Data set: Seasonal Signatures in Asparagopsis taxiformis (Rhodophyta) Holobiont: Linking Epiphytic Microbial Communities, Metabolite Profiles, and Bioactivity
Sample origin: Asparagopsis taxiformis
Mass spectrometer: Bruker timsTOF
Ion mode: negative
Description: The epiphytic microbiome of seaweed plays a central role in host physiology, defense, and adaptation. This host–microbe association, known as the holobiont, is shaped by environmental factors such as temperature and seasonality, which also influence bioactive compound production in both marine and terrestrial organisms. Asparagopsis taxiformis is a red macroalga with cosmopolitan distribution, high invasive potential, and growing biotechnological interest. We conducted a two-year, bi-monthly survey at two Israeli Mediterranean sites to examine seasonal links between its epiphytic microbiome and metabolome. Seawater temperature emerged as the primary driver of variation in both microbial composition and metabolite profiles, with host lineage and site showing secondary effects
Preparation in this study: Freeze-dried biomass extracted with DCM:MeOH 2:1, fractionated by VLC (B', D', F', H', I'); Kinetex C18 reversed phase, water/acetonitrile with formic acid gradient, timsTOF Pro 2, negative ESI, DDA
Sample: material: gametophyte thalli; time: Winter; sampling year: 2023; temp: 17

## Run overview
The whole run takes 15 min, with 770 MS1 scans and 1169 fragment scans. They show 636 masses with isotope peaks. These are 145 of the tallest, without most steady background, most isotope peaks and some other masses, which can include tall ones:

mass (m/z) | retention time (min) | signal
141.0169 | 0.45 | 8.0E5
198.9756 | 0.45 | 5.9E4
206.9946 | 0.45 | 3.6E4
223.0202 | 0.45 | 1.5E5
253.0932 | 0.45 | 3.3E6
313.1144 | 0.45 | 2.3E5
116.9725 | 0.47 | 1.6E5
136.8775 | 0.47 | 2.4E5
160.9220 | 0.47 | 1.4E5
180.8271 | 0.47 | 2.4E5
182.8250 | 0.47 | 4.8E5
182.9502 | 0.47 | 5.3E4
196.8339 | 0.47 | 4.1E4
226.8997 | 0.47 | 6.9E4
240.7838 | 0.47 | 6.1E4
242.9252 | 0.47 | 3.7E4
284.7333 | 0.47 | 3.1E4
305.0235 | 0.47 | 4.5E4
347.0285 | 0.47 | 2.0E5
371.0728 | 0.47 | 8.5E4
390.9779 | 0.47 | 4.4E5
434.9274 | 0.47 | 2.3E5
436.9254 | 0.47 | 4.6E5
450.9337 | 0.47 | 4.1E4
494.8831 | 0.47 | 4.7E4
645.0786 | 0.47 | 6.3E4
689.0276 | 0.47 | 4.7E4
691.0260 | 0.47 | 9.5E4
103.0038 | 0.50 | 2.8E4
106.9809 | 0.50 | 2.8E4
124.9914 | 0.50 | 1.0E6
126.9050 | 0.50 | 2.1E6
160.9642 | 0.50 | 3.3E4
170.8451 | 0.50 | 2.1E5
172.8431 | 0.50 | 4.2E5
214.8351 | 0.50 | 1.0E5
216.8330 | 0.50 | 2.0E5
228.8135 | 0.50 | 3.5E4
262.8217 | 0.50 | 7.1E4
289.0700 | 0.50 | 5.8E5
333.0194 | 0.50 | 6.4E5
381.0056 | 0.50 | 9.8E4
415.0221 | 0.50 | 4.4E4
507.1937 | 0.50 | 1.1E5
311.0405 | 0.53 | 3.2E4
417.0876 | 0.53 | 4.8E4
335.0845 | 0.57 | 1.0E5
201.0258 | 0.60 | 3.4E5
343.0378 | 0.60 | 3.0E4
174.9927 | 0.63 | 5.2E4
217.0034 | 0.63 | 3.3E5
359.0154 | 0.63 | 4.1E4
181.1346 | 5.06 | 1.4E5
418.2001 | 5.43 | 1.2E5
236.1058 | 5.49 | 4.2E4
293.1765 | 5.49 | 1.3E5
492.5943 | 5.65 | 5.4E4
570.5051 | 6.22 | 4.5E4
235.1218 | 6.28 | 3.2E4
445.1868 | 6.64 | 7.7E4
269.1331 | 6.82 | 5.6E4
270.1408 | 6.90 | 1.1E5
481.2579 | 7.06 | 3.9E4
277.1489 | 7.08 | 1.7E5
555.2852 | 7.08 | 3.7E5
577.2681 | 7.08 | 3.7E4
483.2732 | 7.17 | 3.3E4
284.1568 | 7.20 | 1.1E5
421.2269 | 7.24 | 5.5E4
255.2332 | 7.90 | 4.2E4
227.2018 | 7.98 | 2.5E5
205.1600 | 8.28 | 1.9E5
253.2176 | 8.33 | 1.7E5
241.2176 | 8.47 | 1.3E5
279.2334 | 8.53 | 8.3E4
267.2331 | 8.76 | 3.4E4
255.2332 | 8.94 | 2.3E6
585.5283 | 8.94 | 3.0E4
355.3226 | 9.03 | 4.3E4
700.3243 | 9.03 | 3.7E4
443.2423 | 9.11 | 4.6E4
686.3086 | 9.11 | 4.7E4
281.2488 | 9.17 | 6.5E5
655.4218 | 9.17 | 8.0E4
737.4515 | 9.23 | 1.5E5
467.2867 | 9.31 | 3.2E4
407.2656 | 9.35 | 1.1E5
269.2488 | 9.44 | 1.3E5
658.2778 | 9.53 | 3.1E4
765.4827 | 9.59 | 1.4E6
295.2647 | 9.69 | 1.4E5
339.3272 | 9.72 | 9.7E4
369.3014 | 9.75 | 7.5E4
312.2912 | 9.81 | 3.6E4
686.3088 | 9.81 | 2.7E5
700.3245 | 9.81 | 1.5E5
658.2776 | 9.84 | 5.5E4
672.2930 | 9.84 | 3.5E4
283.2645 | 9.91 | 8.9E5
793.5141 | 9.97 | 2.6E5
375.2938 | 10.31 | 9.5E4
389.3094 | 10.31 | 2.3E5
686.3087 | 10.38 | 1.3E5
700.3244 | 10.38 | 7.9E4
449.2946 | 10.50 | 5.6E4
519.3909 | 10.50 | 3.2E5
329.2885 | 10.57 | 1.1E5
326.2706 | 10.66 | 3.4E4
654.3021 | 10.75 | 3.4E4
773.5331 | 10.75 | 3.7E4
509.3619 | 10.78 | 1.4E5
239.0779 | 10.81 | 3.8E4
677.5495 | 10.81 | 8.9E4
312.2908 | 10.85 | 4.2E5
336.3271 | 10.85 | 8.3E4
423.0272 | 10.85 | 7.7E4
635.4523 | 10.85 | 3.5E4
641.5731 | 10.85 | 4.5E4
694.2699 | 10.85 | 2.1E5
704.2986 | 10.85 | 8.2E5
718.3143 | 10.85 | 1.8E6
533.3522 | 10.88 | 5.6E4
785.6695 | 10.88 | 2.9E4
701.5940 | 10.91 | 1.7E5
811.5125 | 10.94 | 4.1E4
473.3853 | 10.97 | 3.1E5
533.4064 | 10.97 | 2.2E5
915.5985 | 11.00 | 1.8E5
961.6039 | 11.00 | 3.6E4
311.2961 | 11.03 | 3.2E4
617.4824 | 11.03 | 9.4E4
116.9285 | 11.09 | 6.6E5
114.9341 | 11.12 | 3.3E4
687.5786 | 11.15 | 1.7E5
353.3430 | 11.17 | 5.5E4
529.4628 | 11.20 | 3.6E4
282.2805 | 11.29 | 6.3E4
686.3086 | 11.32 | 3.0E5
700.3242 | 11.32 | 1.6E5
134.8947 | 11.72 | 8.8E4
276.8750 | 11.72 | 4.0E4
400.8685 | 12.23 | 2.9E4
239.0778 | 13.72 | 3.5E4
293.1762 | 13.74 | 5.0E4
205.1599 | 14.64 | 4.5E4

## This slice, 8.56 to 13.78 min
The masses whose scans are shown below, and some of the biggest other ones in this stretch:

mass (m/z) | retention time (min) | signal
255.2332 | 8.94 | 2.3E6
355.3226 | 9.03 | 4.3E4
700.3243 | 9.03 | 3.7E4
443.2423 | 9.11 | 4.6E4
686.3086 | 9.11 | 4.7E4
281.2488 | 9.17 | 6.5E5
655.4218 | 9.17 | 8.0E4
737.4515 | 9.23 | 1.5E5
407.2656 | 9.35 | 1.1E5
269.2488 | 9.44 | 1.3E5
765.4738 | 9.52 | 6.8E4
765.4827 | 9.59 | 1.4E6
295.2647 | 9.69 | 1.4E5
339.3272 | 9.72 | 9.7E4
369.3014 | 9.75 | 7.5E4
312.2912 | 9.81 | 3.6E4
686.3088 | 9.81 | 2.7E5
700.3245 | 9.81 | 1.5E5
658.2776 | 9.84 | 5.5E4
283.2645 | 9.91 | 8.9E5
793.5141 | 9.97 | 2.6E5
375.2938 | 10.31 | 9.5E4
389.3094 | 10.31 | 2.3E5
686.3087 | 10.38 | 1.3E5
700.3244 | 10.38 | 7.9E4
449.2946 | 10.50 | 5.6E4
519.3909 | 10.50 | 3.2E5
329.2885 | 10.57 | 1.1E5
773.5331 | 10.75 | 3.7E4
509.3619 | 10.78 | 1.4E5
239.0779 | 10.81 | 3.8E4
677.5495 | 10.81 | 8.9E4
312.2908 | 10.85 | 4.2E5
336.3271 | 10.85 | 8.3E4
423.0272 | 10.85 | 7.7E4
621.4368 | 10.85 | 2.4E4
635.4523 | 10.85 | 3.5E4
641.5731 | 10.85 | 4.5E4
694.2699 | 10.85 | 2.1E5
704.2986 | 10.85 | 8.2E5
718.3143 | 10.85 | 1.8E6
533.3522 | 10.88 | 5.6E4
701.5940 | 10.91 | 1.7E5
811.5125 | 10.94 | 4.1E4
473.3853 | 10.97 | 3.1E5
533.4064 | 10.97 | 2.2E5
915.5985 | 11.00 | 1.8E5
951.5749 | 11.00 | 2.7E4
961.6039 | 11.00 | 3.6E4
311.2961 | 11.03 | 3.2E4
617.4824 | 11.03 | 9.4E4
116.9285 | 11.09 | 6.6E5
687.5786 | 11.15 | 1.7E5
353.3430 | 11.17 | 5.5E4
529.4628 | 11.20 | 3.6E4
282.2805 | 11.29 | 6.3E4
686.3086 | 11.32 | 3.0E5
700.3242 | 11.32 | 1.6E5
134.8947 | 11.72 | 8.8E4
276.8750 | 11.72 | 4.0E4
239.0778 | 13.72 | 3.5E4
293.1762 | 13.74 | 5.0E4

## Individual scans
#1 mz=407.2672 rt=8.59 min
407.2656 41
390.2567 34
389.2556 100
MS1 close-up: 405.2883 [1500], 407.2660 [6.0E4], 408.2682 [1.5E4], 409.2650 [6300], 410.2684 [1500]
Ion formula probably C20H39O8-. This scan alone may not settle the call.
Peak formulas, by exact mass: 407.2656: C20H39O8- (precursor) | 389.2556: C20H37O7- (loss of H2O)

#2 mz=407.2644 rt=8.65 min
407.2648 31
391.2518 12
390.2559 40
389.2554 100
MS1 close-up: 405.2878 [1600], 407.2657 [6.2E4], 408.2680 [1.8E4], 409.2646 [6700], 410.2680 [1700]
Ion formula probably C20H39O8-. This scan alone may not settle the call.
Peak formulas, by exact mass: 407.2648: C20H39O8- (precursor) | 389.2554: C20H37O7- (loss of H2O)

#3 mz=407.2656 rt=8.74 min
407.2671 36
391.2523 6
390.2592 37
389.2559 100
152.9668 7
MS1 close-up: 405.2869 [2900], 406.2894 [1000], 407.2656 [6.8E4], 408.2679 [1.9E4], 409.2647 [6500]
Ion formula probably C20H39O8-. This scan alone may not settle the call.
Peak formulas, by exact mass: 407.2671: C20H39O8- (precursor) | 389.2559: C20H37O7- (loss of H2O)

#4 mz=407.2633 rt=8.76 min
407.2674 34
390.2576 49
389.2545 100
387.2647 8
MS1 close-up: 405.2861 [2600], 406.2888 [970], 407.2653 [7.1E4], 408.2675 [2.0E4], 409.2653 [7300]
Ion formula probably C20H39O8-. This scan alone may not settle the call.
Peak formulas, by exact mass: 407.2674: C20H39O8- (precursor) | 389.2545: C20H37O7- (loss of H2O)

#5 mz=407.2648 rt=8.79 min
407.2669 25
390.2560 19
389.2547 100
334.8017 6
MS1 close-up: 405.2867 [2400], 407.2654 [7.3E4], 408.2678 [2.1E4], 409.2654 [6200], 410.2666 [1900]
Ion formula probably C20H39O8-.
Peak formulas, by exact mass: 407.2669: C20H39O8- (precursor) | 389.2547: C20H37O7- (loss of H2O)

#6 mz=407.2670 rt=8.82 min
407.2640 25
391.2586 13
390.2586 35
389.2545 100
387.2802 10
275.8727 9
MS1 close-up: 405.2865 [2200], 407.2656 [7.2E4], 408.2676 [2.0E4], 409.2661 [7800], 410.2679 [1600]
Ion formula probably C20H39O8-. This scan alone may not settle the call.
Peak formulas, by exact mass: 407.2640: C20H39O8- (precursor) | 389.2545: C20H37O7- (loss of H2O)

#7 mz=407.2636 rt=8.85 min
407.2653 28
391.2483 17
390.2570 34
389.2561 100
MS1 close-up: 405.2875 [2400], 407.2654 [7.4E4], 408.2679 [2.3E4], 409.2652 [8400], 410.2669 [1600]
Ion formula probably C20H39O8-. This scan alone may not settle the call.
Peak formulas, by exact mass: 407.2653: C20H39O8- (precursor) | 389.2561: C20H37O7- (loss of H2O)

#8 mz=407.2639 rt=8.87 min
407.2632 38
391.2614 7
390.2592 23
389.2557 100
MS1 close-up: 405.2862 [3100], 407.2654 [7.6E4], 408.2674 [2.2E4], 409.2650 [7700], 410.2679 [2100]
Ion formula probably C20H39O8-. This scan alone may not settle the call.
Peak formulas, by exact mass: 407.2632: C20H39O8- (precursor) | 389.2557: C20H37O7- (loss of H2O)

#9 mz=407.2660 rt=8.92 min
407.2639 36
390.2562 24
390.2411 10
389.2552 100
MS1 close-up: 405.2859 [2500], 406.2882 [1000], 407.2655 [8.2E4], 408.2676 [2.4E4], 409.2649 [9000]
Ion formula probably C20H39O8-. This scan alone may not settle the call.
Peak formulas, by exact mass: 407.2639: C20H39O8- (precursor) | 389.2552: C20H37O7- (loss of H2O)

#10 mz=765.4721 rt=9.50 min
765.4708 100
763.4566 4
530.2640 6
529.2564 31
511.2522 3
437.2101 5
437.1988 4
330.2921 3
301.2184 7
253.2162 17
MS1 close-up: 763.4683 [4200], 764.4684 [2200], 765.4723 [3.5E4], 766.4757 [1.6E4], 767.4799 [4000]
Ion formula probably C42H70O10P-.
Peak formulas, by exact mass: 765.4708: C42H70O10P- (precursor) | 530.2640: C26H43O9P-• | 529.2564: C26H42O9P- | 437.2101: C23H34O6P- | 301.2184: C20H29O2-

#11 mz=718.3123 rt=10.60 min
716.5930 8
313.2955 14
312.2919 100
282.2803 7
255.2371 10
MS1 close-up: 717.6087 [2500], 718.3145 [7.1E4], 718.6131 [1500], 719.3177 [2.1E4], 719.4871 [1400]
Formula C35H42FN9O7 ([M-H]-), rings plus double bonds: 19. No structure assigned.

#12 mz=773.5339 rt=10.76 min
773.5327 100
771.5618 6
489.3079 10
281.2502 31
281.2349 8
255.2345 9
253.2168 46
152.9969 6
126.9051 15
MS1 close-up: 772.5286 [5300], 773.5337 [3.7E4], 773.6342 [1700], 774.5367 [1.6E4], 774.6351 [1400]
[M-H]- of PG 18:1_18:1, C42H79O10P (rule-based lipid annotation). Chain lengths come from the fragments; sn-positions and double-bond positions are open.
Peak formulas, by exact mass: 773.5327: C42H78O10P- (precursor) | 253.2168: C16H29O2- | 152.9969: C3H6O5P-

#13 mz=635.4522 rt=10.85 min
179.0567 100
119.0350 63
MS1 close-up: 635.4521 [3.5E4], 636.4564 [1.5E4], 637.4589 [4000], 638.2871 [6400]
[M+CH3COO]- of C35H60O6; a weak lead is Daucosterol, CCC(CCC(C)C1CCC2C3CC=C4CC(OC5OC(CO)C(O)C(O)C5O)CCC4(C)C3CCC12C)C(C)C or something close to it. Likely class: Steroids and steroid derivatives.
Peak formulas, by exact mass: 179.0567: C6H11O6- | 119.0350: C4H7O4-

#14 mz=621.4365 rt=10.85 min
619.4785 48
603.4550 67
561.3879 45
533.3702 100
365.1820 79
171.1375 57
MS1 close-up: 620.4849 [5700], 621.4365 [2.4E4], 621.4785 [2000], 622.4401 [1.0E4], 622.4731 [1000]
Appears at about the same time as scan 13, and the two masses fit one molecule, C35H60O6, as [M+CH3COO]- there and [M+HCOO]- here. The ion is then C36H61O8-.

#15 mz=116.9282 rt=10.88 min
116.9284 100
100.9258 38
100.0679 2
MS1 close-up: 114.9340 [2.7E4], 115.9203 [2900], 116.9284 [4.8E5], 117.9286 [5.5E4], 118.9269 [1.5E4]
Reads as inorganic or metal-containing ion. This scan alone may not settle the call.

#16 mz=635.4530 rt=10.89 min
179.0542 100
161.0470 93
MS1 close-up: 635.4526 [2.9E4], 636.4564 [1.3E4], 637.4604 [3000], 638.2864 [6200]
Composition C37H63O8-; not identified further. This scan alone may not settle the call. Some main peaks are unassigned, so the spectrum may be mixed.

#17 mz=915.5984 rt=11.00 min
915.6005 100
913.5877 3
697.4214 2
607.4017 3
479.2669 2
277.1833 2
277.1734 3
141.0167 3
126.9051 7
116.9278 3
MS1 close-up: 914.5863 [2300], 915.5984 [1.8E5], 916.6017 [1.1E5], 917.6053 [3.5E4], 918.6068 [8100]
Ion formula probably C56H83O10-. This scan alone may not settle the call.

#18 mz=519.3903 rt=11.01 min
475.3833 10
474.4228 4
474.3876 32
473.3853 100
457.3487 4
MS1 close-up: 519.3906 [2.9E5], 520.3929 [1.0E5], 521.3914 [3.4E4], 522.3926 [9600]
Ion formula probably C28H55O8-. This scan alone may not settle the call.
Peak formulas, by exact mass: 473.3853: C27H53O6- (loss of CH2O2)

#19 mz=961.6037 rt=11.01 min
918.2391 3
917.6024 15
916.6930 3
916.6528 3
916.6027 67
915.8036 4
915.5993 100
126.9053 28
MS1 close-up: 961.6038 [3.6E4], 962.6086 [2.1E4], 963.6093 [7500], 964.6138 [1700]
Comes out with scan 17, and the two masses fit one molecule, C56H84O10, as [M-H]- there and [M+HCOO]- here. Going by this scan only: Ion formula probably C50H90O15P-.
Peak formulas, by exact mass: 916.6027: C49H89O13P-• | 915.5993: C49H88O13P- (loss of CH2O2)

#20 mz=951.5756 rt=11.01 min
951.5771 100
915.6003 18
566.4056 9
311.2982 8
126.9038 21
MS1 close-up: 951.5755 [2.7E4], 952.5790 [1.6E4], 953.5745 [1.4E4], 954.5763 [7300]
Comes out with scan 17, and the two masses fit one molecule, C56H84O10, as [M-H]- there and [M+Cl]- here. So this ion is probably C56H84ClO10-.

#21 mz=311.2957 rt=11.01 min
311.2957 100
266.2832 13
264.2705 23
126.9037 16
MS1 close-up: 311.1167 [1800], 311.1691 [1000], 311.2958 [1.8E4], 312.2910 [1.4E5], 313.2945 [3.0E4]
C20H39O2-; most likely C20H40O2 as [M-H]-. No structure assigned.

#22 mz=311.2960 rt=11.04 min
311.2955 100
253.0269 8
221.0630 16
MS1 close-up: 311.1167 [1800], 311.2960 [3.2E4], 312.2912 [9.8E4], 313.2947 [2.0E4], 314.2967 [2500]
Composition C20H39O2-; not identified further. This scan alone may not settle the call.

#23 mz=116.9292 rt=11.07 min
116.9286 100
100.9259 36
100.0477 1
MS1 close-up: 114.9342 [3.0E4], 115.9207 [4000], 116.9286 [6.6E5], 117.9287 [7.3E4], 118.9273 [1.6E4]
Reads as inorganic or metal-containing ion. This scan alone may not settle the call.

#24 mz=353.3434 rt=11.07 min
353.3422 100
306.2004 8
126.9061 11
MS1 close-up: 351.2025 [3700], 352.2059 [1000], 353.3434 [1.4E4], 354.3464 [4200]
Ion formula probably C23H45O2-. This scan alone may not settle the call.

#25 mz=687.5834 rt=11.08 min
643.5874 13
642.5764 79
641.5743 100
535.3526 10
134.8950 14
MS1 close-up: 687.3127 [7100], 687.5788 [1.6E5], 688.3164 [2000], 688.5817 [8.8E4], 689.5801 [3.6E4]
Reads as inorganic or metal-containing ion.

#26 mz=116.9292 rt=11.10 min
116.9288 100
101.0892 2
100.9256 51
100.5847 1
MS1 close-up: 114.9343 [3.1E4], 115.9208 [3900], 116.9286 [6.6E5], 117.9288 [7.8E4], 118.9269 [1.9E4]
Reads as inorganic or metal-containing ion. This scan alone may not settle the call.

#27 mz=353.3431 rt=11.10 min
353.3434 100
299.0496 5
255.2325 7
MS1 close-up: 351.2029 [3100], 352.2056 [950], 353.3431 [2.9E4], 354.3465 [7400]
Ion formula probably C23H45O2-. This scan alone may not settle the call.
Structure candidates for C23H46O2 [M-H]-, most likely first: Tricosanoate, CCCCCCCCCCCCCCCCCCCCCCC(=O)O: 23% | something else: 77%
Peak formulas, by exact mass: 353.3434: C23H45O2- (precursor) | 255.2325: C16H31O2- (loss of C7H14)

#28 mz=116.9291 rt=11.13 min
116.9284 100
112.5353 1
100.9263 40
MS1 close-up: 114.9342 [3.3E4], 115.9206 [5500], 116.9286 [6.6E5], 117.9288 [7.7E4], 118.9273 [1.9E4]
Reads as inorganic or metal-containing ion. This scan alone may not settle the call.

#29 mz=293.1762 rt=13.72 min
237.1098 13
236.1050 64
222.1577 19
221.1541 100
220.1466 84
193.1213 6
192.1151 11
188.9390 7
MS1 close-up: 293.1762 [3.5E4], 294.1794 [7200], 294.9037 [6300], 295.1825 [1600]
Composition C17H25O4-; not identified further.
Peak formulas, by exact mass: 236.1050: C13H16O4-• | 221.1541: C14H21O2- (loss of C3H4O2) | 220.1466: C14H20O2-• | 192.1151: C12H16O2-•

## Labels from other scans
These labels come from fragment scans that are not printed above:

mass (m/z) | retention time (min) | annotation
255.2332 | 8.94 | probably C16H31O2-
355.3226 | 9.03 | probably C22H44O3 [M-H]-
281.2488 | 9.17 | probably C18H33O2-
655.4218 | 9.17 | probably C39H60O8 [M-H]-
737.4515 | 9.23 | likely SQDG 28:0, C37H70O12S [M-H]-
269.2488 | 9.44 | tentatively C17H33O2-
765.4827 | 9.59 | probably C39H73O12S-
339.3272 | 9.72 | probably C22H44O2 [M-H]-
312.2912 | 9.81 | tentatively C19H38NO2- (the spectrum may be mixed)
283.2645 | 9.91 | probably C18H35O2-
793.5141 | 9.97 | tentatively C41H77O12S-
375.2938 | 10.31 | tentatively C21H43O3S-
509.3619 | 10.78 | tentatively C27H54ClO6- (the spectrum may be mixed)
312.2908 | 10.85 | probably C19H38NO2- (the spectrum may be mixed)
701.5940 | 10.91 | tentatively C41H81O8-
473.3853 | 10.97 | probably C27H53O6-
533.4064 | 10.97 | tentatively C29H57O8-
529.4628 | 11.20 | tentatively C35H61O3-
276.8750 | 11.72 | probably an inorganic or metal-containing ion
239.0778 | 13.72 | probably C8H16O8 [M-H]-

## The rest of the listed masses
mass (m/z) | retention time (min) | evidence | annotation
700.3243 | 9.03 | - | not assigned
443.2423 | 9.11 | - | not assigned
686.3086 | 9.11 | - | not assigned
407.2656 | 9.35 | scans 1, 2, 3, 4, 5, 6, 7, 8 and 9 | tentatively C20H39O8-
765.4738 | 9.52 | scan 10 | tentatively C42H70O10P-
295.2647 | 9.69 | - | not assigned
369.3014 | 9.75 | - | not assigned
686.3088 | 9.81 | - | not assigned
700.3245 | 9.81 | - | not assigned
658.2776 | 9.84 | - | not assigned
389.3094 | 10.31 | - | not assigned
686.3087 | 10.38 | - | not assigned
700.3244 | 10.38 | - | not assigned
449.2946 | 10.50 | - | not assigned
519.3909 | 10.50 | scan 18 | tentatively C28H55O8-
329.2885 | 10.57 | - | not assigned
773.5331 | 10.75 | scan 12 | PG 18:1_18:1 or its isomer BMP, C42H79O10P [M-H]-
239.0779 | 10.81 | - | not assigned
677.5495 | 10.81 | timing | probably [M+Cl]- of the molecule that gives 701.5940 (tentatively C39H78O6)
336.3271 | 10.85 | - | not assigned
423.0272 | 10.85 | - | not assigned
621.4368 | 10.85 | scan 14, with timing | probably [M+HCOO]- of the molecule that gives 635.4523 (tentatively Daucosterol or an isomer)
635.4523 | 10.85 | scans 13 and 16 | tentatively Daucosterol or an isomer, C35H60O6 [M+CH3COO]-
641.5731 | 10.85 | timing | probably [M-H]- of the molecule that gives 701.5940 (tentatively C39H78O6)
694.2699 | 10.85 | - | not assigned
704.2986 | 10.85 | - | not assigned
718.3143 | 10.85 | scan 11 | probably C35H42FN9O7 [M-H]-
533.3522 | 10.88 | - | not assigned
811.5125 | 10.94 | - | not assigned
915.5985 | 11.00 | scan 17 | tentatively C56H83O10-, which with 951.5749 fits [M-H]- of C56H84O10
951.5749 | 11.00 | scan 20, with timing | probably [M+Cl]- of the molecule that gives 915.5985 (tentatively C56H84O10)
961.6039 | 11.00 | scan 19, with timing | tentatively C50H90O15P-, though it may just be [M+HCOO]- of the molecule that gives 915.5985 (tentatively C56H84O10)
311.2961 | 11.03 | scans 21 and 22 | probably C20H40O2 [M-H]-
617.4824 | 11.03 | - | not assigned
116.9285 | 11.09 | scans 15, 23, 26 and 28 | probably an inorganic or metal-containing ion
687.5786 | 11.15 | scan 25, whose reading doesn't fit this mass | not assigned
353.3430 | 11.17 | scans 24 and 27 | tentatively C23H45O2-
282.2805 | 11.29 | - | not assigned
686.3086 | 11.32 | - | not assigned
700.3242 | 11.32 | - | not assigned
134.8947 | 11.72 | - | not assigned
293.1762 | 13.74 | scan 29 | C17H25O4-

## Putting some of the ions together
- At 10.85 min, 2 masses probably come from one molecule, tentatively Daucosterol or an isomer (C35H60O6): 635.4523 [M+CH3COO]- and 621.4368 [M+HCOO]-.
- At 10.91 min, 3 masses probably come from one molecule, C39H78O6: 701.5940 [M+CH3COO]-, 641.5731 [M-H]- and 677.5495 [M+Cl]-.
- At 11.00 min, 2 masses probably come from one molecule, C56H84O10: 915.5985 [M-H]- and 951.5749 [M+Cl]-.